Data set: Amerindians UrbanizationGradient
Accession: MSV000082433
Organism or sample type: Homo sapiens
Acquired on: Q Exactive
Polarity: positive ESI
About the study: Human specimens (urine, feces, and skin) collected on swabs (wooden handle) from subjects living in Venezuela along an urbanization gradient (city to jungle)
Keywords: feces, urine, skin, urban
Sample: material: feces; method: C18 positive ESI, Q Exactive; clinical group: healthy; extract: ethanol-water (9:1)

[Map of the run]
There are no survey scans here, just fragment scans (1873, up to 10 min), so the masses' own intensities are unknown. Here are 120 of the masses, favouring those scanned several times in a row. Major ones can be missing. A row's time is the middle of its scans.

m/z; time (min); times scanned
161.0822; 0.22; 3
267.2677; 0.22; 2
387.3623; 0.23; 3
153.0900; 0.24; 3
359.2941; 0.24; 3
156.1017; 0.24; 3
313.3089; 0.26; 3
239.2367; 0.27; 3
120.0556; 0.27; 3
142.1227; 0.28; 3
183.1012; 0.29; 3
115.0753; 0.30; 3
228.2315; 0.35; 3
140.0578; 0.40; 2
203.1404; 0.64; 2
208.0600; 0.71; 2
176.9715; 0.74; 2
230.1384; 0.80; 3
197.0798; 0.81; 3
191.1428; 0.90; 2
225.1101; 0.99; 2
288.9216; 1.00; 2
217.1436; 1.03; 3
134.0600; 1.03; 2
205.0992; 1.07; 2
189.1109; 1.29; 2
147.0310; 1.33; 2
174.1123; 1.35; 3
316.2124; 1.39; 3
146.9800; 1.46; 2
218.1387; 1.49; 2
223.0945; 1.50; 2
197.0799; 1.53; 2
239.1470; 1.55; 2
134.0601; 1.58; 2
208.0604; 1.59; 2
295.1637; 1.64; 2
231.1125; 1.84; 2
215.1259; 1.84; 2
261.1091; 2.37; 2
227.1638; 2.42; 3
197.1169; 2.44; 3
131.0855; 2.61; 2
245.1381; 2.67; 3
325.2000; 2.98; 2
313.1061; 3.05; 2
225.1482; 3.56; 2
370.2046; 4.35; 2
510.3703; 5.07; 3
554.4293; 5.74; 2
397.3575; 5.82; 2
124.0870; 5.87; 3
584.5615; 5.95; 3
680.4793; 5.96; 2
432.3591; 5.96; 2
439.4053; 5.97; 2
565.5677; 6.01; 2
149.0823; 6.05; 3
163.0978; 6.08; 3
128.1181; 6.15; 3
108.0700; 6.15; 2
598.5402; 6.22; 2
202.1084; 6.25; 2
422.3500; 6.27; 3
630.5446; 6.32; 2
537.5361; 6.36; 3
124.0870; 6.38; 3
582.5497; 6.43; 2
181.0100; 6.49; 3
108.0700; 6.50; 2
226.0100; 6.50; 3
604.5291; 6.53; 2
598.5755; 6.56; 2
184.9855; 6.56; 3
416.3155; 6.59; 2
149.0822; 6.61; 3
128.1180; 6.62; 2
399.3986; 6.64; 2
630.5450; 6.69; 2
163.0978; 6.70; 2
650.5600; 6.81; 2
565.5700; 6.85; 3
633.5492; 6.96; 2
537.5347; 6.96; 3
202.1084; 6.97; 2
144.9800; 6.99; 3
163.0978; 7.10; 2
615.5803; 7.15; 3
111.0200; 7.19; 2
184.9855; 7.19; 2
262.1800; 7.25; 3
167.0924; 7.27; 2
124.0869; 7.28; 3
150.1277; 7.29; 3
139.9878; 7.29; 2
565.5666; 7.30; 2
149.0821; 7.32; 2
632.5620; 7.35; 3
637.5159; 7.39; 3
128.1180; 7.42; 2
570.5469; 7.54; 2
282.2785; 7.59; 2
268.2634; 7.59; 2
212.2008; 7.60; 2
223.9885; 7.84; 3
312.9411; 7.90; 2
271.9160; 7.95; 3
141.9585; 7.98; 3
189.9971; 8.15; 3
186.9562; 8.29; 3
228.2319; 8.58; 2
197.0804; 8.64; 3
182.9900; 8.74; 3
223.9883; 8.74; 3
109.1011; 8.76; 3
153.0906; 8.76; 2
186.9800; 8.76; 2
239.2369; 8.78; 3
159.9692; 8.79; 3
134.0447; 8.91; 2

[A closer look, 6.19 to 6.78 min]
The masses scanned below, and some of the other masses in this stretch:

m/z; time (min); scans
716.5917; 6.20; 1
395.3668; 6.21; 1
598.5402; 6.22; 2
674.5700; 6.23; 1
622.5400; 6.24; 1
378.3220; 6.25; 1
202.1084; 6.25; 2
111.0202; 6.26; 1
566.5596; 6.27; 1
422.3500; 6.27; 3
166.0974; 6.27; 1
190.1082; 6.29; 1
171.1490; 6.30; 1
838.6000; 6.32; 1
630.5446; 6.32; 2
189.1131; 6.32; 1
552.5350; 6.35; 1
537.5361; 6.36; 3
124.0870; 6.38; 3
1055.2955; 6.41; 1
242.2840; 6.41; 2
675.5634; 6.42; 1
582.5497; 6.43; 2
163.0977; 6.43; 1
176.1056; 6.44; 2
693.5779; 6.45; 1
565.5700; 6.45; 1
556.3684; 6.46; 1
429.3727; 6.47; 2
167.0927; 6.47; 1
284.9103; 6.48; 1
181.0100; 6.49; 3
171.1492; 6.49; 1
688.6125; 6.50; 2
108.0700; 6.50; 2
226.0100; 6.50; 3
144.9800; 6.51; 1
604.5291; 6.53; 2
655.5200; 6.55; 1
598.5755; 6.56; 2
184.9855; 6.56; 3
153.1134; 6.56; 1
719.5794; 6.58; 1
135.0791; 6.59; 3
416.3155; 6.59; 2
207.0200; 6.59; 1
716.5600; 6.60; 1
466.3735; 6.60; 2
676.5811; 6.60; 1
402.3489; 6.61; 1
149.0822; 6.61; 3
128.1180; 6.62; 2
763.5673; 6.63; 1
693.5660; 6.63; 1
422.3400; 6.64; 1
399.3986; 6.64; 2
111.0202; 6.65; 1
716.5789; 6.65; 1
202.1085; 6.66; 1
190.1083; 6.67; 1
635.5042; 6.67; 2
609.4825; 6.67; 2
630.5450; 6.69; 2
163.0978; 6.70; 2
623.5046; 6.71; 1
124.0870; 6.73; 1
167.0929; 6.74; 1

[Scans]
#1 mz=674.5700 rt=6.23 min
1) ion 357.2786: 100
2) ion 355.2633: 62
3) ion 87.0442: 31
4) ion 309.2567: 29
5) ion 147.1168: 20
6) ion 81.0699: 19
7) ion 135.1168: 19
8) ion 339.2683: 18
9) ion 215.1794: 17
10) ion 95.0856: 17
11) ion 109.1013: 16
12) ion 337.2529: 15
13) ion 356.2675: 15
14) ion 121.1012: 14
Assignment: Tentative composition C42H76NO5+. Confidence 0.73.
Peak assignments: 357.2786 C24H37O2+; 355.2633 C24H35O2+; 339.2683 C24H35O+; 337.2529 C24H33O+; 309.2567 C23H33+; 215.1794 C16H23+; 147.1168 C11H15+; 135.1168 C10H15+; 121.1012 C9H13+; 109.1013 C8H13+; 95.0856 C7H11+; 87.0442 C4H7O2+; 81.0699 C6H9+
Ranked candidates for C42H72O5 [M+NH4]+: CCCCCCCCCCCCCCCCCC(=O)OC1CCC2(C)C(CCC3C2CC(=O)C2(C)C(C(C)CCC(=O)O)CCC32)C1 (in silico) 19%; something else 81%

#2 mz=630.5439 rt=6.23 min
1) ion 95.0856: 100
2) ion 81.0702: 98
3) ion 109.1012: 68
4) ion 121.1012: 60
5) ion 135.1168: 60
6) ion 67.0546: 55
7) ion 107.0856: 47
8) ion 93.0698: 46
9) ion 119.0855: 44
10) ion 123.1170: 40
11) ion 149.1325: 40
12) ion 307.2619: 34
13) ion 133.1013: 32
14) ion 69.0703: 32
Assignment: Tentative composition C40H72NO4+.
Peak assignments: 307.2619 C20H35O2+; 149.1325 C11H17+; 135.1168 C10H15+; 133.1013 C10H13+; 123.1170 C9H15+; 121.1012 C9H13+; 119.0855 C9H11+; 109.1012 C8H13+; 107.0856 C8H11+; 95.0856 C7H11+; 93.0698 C7H9+; 81.0702 C6H9+; 69.0703 C5H9+; 67.0546 C5H7+

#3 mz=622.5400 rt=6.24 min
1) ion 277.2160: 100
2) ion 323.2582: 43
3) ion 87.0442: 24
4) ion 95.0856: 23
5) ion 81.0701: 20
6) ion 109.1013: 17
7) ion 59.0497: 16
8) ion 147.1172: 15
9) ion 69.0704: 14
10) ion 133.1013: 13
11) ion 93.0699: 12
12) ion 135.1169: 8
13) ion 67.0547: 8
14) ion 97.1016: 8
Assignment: Tentative composition C38H72NO5+.
Peak assignments: 323.2582 C20H35O3+; 277.2160 C18H29O2+; 147.1172 C11H15+; 135.1169 C10H15+; 133.1013 C10H13+; 109.1013 C8H13+; 97.1016 C7H13+; 95.0856 C7H11+; 93.0699 C7H9+; 87.0442 C4H7O2+; 81.0701 C6H9+; 69.0704 C5H9+; 67.0547 C5H7+; 59.0497 C3H7O+

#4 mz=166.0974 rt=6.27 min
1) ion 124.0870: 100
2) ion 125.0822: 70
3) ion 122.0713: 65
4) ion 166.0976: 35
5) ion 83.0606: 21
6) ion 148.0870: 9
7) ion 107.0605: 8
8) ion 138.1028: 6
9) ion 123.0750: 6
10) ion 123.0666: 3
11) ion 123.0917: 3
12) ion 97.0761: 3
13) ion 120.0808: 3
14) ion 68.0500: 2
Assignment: Ion C8H12N3O+, likely [M+H]+ of C8H11N3O; structure open. Confidence 0.89.
Peak assignments: 166.0976 C8H12N3O+ precursor; 148.0870 C8H10N3+ (H2O lost); 138.1028 C7H12N3+ (CO lost); 124.0870 C6H10N3+ (C2H2O lost); 122.0713 C6H8N3+ (C2H4O lost); 107.0605 C6H7N2+ (C2H5NO lost); 83.0606 C4H7N2+ (C4H5NO lost)
Ranked candidates for C8H11N3O [M+H]+: N-[(2-methylpyrimidin-4-yl)methyl]acetamide, CC(=O)NCc1ccnc(C)n1 5%; CC(=O)Cc1cnc(C)nc1N (in silico) 5%; Cc1ncc(CCC=O)c(N)n1 (in silico) 3%; something else 87%

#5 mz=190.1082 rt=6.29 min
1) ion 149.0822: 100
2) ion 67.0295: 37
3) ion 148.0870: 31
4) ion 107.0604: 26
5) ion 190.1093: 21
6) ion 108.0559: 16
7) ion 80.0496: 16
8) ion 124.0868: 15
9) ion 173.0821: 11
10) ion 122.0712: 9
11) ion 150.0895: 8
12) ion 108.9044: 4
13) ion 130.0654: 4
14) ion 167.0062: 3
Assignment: Composition C9H12N5+; not identified further. Confidence 0.99.
Peak assignments: 190.1093 C9H12N5+ precursor; 173.0821 C9H9N4+ (NH3 lost); 149.0822 C7H9N4+ (C2H3N lost); 148.0870 C8H10N3+ (CH2N2 lost); 124.0868 C6H10N3+ (C3H2N2 lost); 122.0712 C6H8N3+ (C3H4N2 lost); 108.0559 C5H6N3+ (C4H6N2 lost); 107.0604 C6H7N2+ (C3H5N3 lost); 80.0496 C5H6N+ (C4H6N4 lost); 67.0295 C3H3N2+ (C6H9N3 lost)

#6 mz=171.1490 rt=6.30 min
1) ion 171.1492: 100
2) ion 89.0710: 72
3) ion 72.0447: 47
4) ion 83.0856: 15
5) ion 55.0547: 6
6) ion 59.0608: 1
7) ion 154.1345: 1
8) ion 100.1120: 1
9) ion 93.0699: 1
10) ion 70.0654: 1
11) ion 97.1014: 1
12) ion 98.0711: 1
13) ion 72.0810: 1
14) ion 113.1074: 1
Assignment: Ion C9H19N2O+, likely [M+H]+ of C9H18N2O; structure open. Confidence 0.90.
Peak assignments: 171.1492 C9H19N2O+ precursor; 89.0710 C3H9N2O+ (C6H10 lost); 83.0856 C6H11+ (C3H8N2O lost); 72.0447 C3H6NO+ (C6H13N lost); 55.0547 C4H7+ (C5H12N2O lost)
Ranked candidates for C9H18N2O [M+H]+: 3-Cyclohexyl-1,1-dimethylurea, CN(C)C(=O)NC1CCCCC1 28%; something else 72%

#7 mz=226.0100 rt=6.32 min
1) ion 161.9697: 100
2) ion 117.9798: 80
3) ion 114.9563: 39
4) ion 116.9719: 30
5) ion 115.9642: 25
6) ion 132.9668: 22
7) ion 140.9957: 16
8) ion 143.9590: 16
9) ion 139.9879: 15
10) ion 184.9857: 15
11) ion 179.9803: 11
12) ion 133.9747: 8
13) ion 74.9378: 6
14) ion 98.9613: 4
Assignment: Reads as inorganic or metal-containing ion. Confidence 0.80.

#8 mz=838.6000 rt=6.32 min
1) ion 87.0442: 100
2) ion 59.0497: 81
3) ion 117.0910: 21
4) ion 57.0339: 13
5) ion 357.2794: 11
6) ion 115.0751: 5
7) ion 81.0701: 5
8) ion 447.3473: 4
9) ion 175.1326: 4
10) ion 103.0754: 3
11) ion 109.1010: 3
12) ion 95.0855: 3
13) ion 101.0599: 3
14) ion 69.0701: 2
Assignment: Low-mass fragments fit 87.0442 C4H7O2+, 59.0497 C3H7O+, 57.0339 C3H5O+. No confident formula. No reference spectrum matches.

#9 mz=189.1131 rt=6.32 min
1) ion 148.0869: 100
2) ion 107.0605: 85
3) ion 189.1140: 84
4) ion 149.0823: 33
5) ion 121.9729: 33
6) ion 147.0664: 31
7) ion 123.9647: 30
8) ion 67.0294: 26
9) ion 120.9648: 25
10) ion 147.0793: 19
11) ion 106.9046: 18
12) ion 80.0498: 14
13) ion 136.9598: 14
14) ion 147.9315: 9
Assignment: Composition C10H13N4+; not identified further. Confidence 0.97.
Peak assignments: 189.1140 C10H13N4+ precursor; 149.0823 C7H9N4+ (C3H4 lost); 148.0869 C8H10N3+ (C2H3N lost); 147.0793 C8H9N3+•; 147.0664 C7H7N4+ (C3H6 lost); 107.0605 C6H7N2+ (C4H6N2 lost); 80.0498 C5H6N+ (C5H7N3 lost); 67.0294 C3H3N2+ (C7H10N2 lost)

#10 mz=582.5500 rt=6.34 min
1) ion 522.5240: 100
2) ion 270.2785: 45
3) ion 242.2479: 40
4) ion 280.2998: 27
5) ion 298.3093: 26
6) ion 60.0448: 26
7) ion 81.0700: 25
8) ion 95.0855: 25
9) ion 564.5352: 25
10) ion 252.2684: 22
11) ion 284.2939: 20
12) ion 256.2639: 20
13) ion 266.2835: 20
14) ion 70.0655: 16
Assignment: Low-mass fragments fit 95.0855 C7H11+, 81.0700 C6H9+, 70.0655 C4H8N+, 60.0448 C2H6NO+. Possible markers: 70.0655 (proline immonium). No confident formula. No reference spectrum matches.

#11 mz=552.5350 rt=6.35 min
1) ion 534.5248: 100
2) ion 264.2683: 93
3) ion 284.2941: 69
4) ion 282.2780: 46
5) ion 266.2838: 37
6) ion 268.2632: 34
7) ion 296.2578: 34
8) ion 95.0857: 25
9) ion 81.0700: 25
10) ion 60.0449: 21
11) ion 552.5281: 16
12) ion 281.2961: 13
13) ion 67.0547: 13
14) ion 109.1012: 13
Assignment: The fragments point to ceramide: Cer 18:1;O2/17:0, C35H69NO3, [M+H]+.
Peak assignments: 534.5248 C35H68NO2+ (H2O lost); 296.2578 C18H34NO2+; 284.2941 C18H38NO+; 282.2780 C18H36NO+; 268.2632 C17H34NO+; 266.2838 C18H36N+; 264.2683 C18H34N+; 109.1012 C8H13+; 95.0857 C7H11+; 81.0700 C6H9+; 67.0547 C5H7+; 60.0449 C2H6NO+

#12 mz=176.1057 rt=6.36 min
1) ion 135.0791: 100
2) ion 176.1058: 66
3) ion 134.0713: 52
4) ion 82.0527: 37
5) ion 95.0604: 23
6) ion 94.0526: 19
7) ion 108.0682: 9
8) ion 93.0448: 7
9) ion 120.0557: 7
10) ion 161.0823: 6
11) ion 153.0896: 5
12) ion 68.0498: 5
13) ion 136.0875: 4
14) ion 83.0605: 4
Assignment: Low-mass fragments fit 134.0713 C7H8N3+. No confident formula. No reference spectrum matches.

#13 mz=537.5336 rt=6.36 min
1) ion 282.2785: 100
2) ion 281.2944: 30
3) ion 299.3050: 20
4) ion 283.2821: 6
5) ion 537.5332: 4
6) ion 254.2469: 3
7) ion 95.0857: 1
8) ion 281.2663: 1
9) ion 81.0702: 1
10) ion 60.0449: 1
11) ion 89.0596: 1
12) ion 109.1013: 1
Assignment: [M+H]+ of C34H68N2O2; a weak lead is N-[2-(hexadecanoylamino)ethyl]hexadecanamide, CCCCCCCCCCCCCCCC(=O)NCCNC(=O)CCCCCCCCCCCCCCC or something close to it. Confidence 0.68.
Peak assignments: 537.5332 C34H69N2O2+ precursor; 299.3050 C18H39N2O+; 282.2785 C18H36NO+; 281.2944 C18H37N2+

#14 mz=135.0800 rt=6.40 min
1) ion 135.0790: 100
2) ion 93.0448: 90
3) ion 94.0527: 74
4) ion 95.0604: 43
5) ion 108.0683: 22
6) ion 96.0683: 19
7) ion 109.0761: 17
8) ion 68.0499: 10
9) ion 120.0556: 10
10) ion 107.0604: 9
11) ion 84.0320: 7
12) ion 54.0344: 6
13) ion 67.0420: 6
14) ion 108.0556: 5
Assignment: Mass differences fit HCN to 108.0683. Low-mass fragments fit 120.0556 C6H6N3+, 108.0556 C5H6N3+, 107.0604 C6H7N2+, 95.0604 C5H7N2+, 93.0448 C5H5N2+, 68.0499 C4H6N+. No confident formula. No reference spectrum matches.

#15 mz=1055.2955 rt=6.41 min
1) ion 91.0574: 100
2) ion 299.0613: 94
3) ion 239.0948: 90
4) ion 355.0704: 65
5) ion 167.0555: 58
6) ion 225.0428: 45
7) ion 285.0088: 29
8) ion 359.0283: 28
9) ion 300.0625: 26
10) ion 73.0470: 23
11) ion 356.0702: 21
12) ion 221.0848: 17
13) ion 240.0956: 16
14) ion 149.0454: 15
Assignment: Reads as siloxane background ion. Confidence 0.95.

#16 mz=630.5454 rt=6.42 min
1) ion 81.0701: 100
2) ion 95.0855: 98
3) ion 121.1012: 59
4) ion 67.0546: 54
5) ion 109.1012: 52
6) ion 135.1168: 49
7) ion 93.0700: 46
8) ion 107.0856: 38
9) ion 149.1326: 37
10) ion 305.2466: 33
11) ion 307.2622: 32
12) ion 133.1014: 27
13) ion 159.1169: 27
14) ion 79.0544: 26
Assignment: Tentative composition C40H72NO4+.
Peak assignments: 307.2622 C20H35O2+; 305.2466 C20H33O2+; 159.1169 C12H15+; 149.1326 C11H17+; 135.1168 C10H15+; 133.1014 C10H13+; 121.1012 C9H13+; 109.1012 C8H13+; 107.0856 C8H11+; 95.0855 C7H11+; 93.0700 C7H9+; 81.0701 C6H9+; 79.0544 C6H7+; 67.0546 C5H7+

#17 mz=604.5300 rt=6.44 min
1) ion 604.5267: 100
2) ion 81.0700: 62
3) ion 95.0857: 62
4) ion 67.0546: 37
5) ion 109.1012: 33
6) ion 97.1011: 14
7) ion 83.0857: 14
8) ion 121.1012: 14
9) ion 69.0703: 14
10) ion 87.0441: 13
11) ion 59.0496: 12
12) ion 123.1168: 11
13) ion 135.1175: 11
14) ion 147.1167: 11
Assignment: Ion C38H70NO4+, likely [M+NH4]+ of C38H66O4; structure open. Confidence 0.92.
Peak assignments: 604.5267 C38H70NO4+ precursor; 147.1167 C11H15+; 135.1175 C10H15+; 123.1168 C9H15+; 121.1012 C9H13+; 109.1012 C8H13+; 97.1011 C7H13+; 95.0857 C7H11+; 87.0441 C4H7O2+; 83.0857 C6H11+; 81.0700 C6H9+; 69.0703 C5H9+; 67.0546 C5H7+; 59.0496 C3H7O+

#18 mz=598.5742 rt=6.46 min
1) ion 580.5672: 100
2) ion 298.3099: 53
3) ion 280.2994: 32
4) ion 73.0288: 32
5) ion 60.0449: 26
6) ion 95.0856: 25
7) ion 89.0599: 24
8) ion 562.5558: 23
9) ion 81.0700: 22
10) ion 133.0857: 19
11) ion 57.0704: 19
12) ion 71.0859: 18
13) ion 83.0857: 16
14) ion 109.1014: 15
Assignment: Ion C37H76NO4+, likely [M+H]+ of C37H75NO4; structure open. Confidence 0.99. Likely class: Sphingolipids.
Peak assignments: 580.5672 C37H74NO3+ (H2O lost); 562.5558 C37H72NO2+ (2 H2O lost); 298.3099 C19H40NO+; 280.2994 C19H38N+; 109.1014 C8H13+; 95.0856 C7H11+; 83.0857 C6H11+; 81.0700 C6H9+; 73.0288 C3H5O2+; 71.0859 C5H11+; 60.0449 C2H6NO+; 57.0704 C4H9+

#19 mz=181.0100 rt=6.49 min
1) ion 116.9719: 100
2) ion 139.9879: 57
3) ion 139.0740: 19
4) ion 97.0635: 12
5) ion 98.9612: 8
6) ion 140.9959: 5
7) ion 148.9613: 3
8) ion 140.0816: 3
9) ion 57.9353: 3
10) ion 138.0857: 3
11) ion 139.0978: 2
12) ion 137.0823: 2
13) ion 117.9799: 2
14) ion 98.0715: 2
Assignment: Reads as inorganic or metal-containing ion. A better scan would help confirm this. Confidence 0.78.

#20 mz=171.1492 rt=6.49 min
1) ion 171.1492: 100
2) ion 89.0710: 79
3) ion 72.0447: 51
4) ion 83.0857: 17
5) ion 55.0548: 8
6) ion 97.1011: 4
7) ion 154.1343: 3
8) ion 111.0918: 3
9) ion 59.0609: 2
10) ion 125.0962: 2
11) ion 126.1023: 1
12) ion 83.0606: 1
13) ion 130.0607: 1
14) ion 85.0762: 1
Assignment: Ion C9H19N2O+, likely [M+H]+ of C9H18N2O; structure open. Confidence 0.90.
Peak assignments: 171.1492 C9H19N2O+ precursor; 97.1011 C7H13+ (C2H6N2O lost); 89.0710 C3H9N2O+ (C6H10 lost); 83.0857 C6H11+ (C3H8N2O lost); 72.0447 C3H6NO+ (C6H13N lost); 55.0548 C4H7+ (C5H12N2O lost)
Ranked candidates for C9H18N2O [M+H]+: 3-Cyclohexyl-1,1-dimethylurea, CN(C)C(=O)NC1CCCCC1 28%; something else 72%

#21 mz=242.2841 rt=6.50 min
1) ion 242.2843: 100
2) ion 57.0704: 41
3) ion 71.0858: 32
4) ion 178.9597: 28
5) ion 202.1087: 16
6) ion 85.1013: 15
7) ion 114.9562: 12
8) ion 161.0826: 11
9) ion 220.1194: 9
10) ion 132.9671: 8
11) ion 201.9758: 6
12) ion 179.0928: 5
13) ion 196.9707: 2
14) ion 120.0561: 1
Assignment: Composition C16H36N+; not identified further. May be an in-source fragment.

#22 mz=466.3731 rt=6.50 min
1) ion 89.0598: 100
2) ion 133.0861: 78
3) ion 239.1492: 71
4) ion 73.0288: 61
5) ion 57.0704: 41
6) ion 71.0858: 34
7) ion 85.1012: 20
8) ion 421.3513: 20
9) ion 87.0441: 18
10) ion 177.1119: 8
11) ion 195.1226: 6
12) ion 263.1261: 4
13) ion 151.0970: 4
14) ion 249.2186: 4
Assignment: Ion C24H52NO7+, likely [M+NH4]+ of C24H48O7; structure open. A better scan would help confirm this. Confidence 0.76.
Peak assignments: 421.3513 C23H49O6+ (CH3NO lost); 239.1492 C10H23O6+; 195.1226 C8H19O5+; 87.0441 C4H7O2+; 85.1012 C6H13+; 73.0288 C3H5O2+; 71.0858 C5H11+; 57.0704 C4H9+
Ranked candidates for C24H48O7 [M+NH4]+: CCCCCCCCCCCCCC(=O)OCCOCCOCCOCCOCCO 5%; CCCCCCCCCCCCCOCCOCCOCCOCCOCCOC=O (in silico) 5%; CCCCCCCCCCCCOCCOCCOCCOCCOCCOC(C)=O 3%; something else 87%

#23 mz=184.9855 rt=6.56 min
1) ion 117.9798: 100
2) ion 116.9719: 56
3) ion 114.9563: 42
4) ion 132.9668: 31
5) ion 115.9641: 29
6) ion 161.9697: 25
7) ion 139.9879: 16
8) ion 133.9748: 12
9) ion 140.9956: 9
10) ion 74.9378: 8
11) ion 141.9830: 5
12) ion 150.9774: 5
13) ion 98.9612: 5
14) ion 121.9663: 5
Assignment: Reads as inorganic or metal-containing ion. Confidence 0.80.

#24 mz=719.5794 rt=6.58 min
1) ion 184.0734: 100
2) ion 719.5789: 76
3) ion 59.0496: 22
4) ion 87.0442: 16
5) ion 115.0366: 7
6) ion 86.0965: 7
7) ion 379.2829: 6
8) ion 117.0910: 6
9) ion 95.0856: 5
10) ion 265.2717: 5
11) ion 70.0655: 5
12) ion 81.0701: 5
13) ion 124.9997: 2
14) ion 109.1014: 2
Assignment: Low-mass fragments fit 95.0856 C7H11+, 87.0442 C4H7O2+, 86.0965 C5H12N+, 70.0655 C4H8N+, 59.0496 C3H7O+. No confident formula. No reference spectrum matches.

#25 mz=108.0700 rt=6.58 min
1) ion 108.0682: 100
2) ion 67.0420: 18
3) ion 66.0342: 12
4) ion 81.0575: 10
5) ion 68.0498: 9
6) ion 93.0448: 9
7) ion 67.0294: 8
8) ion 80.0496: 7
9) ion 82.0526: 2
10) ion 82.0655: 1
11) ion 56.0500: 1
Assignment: Low-mass fragments fit 93.0448 C5H5N2+, 80.0496 C5H6N+, 68.0498 C4H6N+, 67.0294 C3H3N2+, 66.0342 C4H4N+. No confident formula. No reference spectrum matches.

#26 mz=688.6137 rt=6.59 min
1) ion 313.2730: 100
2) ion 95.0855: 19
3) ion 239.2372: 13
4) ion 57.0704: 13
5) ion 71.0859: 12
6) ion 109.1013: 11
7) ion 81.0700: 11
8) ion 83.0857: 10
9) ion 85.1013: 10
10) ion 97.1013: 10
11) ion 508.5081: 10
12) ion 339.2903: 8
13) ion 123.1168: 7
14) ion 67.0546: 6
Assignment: Ion C40H82NO7+, likely [M+NH4]+ of C40H78O7; structure open. Confidence 0.90.
Peak assignments: 508.5081 C33H66NO2+ (C7H16O5 lost); 339.2903 C21H39O3+; 313.2730 C19H37O3+; 239.2372 C16H31O+; 123.1168 C9H15+; 109.1013 C8H13+; 97.1013 C7H13+; 95.0855 C7H11+; 85.1013 C6H13+; 83.0857 C6H11+; 81.0700 C6H9+; 71.0859 C5H11+; 67.0546 C5H7+; 57.0704 C4H9+
Ranked candidates for C40H78O7 [M+NH4]+: CCCCCCCCCCCCCCCCCC(=O)OCC(O)COCC(O)COC(=O)CCCCCCCCCCCCCCC (in silico) 6%; CCCCCCCCCCCCCCCCCC(=O)OCC(COC(=O)CCCCCCCCCCCCCCC)OCC(O)CO 4%; CCCCCCCCCCCCCCCCCC(=O)OCC(CO)OC(CO)COC(=O)CCCCCCCCCCCCCCC 4%; something else 86%

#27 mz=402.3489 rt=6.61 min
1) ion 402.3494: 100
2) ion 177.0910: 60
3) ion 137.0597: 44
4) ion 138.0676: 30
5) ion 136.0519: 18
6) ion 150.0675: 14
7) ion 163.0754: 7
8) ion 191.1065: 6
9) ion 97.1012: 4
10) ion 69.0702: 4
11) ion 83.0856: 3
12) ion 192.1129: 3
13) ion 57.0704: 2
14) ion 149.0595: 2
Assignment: Low-mass fragments fit 97.1012 C7H13+, 83.0856 C6H11+, 69.0702 C5H9+. No confident formula. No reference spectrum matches.

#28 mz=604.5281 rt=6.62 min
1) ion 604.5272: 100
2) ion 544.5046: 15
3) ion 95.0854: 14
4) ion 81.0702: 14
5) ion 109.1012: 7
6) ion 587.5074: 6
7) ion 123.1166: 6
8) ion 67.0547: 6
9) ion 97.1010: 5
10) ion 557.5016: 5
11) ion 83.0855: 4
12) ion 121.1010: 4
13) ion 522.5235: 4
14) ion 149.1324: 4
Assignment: Composition C38H70NO4+; not identified further. Confidence 0.97.
Peak assignments: 604.5272 C38H70NO4+ precursor; 522.5235 C34H68NO2+ (C4H2O2 lost); 149.1324 C11H17+; 123.1166 C9H15+; 121.1010 C9H13+; 109.1012 C8H13+; 97.1010 C7H13+; 95.0854 C7H11+; 83.0855 C6H11+; 81.0702 C6H9+; 67.0547 C5H7+

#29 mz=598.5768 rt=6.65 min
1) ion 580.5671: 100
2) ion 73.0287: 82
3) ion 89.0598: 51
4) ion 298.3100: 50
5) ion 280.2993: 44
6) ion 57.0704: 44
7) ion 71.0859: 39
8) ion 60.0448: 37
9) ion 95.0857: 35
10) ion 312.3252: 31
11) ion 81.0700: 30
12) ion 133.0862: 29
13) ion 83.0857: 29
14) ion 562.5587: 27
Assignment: Ion C37H76NO4+, likely [M+H]+ of C37H75NO4; structure open. Confidence 0.99. Likely class: Sphingolipids.
Peak assignments: 580.5671 C37H74NO3+ (H2O lost); 562.5587 C37H72NO2+ (2 H2O lost); 312.3252 C20H42NO+; 298.3100 C19H40NO+; 280.2993 C19H38N+; 95.0857 C7H11+; 83.0857 C6H11+; 81.0700 C6H9+; 73.0287 C3H5O2+; 71.0859 C5H11+; 60.0448 C2H6NO+; 57.0704 C4H9+

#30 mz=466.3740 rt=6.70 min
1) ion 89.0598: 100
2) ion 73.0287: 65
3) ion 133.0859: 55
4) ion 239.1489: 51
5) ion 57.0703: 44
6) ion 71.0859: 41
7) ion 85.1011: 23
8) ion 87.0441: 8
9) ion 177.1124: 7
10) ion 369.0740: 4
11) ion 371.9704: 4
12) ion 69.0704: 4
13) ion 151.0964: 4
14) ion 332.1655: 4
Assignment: Ion C24H52NO7+, likely [M+NH4]+ of C24H48O7; structure open. Confidence 0.89.
Peak assignments: 239.1489 C10H23O6+; 87.0441 C4H7O2+; 85.1011 C6H13+; 73.0287 C3H5O2+; 71.0859 C5H11+; 57.0703 C4H9+
Ranked candidates for C24H48O7 [M+NH4]+: CCCCCCCCCCCCCC(=O)OCCOCCOCCOCCOCCO 7%; CCCCCCCCCCCCCOCCOCCOCCOCCOCCOC=O (in silico) 7%; CCCCCCCCCCCCOCCOCCOCCOCCOCCOC(C)=O 4%; something else 82%

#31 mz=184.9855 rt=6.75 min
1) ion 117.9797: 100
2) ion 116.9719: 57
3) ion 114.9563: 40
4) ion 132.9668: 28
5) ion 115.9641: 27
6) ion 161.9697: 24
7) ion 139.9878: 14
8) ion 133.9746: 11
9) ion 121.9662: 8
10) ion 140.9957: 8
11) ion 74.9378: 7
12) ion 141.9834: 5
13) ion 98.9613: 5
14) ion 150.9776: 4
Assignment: Reads as inorganic or metal-containing ion. Confidence 0.80.

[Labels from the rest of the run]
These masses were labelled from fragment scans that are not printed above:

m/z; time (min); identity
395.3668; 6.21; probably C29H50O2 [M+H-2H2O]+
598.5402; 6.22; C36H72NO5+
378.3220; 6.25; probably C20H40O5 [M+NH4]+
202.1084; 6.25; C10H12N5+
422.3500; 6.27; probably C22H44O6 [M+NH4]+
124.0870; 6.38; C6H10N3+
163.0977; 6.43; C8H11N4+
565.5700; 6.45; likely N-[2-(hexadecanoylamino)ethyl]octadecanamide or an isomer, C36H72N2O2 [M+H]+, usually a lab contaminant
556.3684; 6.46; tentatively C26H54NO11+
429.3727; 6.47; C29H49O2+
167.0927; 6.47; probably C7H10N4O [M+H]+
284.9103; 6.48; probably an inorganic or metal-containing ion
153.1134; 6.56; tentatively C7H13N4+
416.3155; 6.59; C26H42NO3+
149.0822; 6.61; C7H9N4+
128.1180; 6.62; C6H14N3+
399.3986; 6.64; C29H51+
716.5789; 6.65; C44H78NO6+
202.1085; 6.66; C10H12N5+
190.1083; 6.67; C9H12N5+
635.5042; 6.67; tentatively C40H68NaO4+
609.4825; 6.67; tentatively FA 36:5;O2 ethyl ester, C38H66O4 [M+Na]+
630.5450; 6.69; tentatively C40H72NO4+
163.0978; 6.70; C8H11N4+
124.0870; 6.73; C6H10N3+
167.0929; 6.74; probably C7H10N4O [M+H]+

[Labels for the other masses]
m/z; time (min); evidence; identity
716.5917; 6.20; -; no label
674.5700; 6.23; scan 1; tentatively C42H76NO5+
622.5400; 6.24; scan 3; tentatively C38H72NO5+
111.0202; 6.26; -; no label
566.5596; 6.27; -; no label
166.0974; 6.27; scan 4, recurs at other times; probably C8H11N3O [M+H]+ (perhaps background, or a peak's tail)
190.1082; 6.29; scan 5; C9H12N5+
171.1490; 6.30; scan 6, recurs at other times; probably C9H18N2O [M+H]+ (perhaps background, or a peak's tail)
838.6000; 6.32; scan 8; no label
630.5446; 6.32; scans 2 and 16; tentatively C40H72NO4+
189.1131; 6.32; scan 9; C10H13N4+
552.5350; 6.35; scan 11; Cer 18:1;O2/17:0, C35H69NO3 [M+H]+
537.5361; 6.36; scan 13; tentatively N-[2-(hexadecanoylamino)ethyl]hexadecanamide or an isomer, C34H68N2O2 [M+H]+, usually a lab contaminant
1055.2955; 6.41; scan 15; probably a siloxane background ion
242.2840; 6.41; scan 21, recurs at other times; probably C16H36N+ (perhaps background, or a peak's tail)
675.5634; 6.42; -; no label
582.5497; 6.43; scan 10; no label
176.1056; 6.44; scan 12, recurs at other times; no label (perhaps background, or a peak's tail)
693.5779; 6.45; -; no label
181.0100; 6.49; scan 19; probably an inorganic or metal-containing ion
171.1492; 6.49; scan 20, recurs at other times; probably C9H18N2O [M+H]+ (perhaps background, or a peak's tail)
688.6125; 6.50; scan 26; probably C40H78O7 [M+NH4]+
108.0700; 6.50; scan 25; no label
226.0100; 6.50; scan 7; probably an inorganic or metal-containing ion
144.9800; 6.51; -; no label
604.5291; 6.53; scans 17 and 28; probably C38H66O4 [M+NH4]+
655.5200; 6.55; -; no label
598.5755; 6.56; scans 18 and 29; probably C37H75NO4 [M+H]+
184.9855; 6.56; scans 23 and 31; probably an inorganic or metal-containing ion
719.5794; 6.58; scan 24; no label
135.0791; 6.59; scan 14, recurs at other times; no label (perhaps background, or a peak's tail)
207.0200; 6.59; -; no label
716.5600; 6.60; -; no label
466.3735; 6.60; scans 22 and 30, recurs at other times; probably C24H48O7 [M+NH4]+ (perhaps background, or a peak's tail)
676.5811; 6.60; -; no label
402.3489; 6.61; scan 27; no label
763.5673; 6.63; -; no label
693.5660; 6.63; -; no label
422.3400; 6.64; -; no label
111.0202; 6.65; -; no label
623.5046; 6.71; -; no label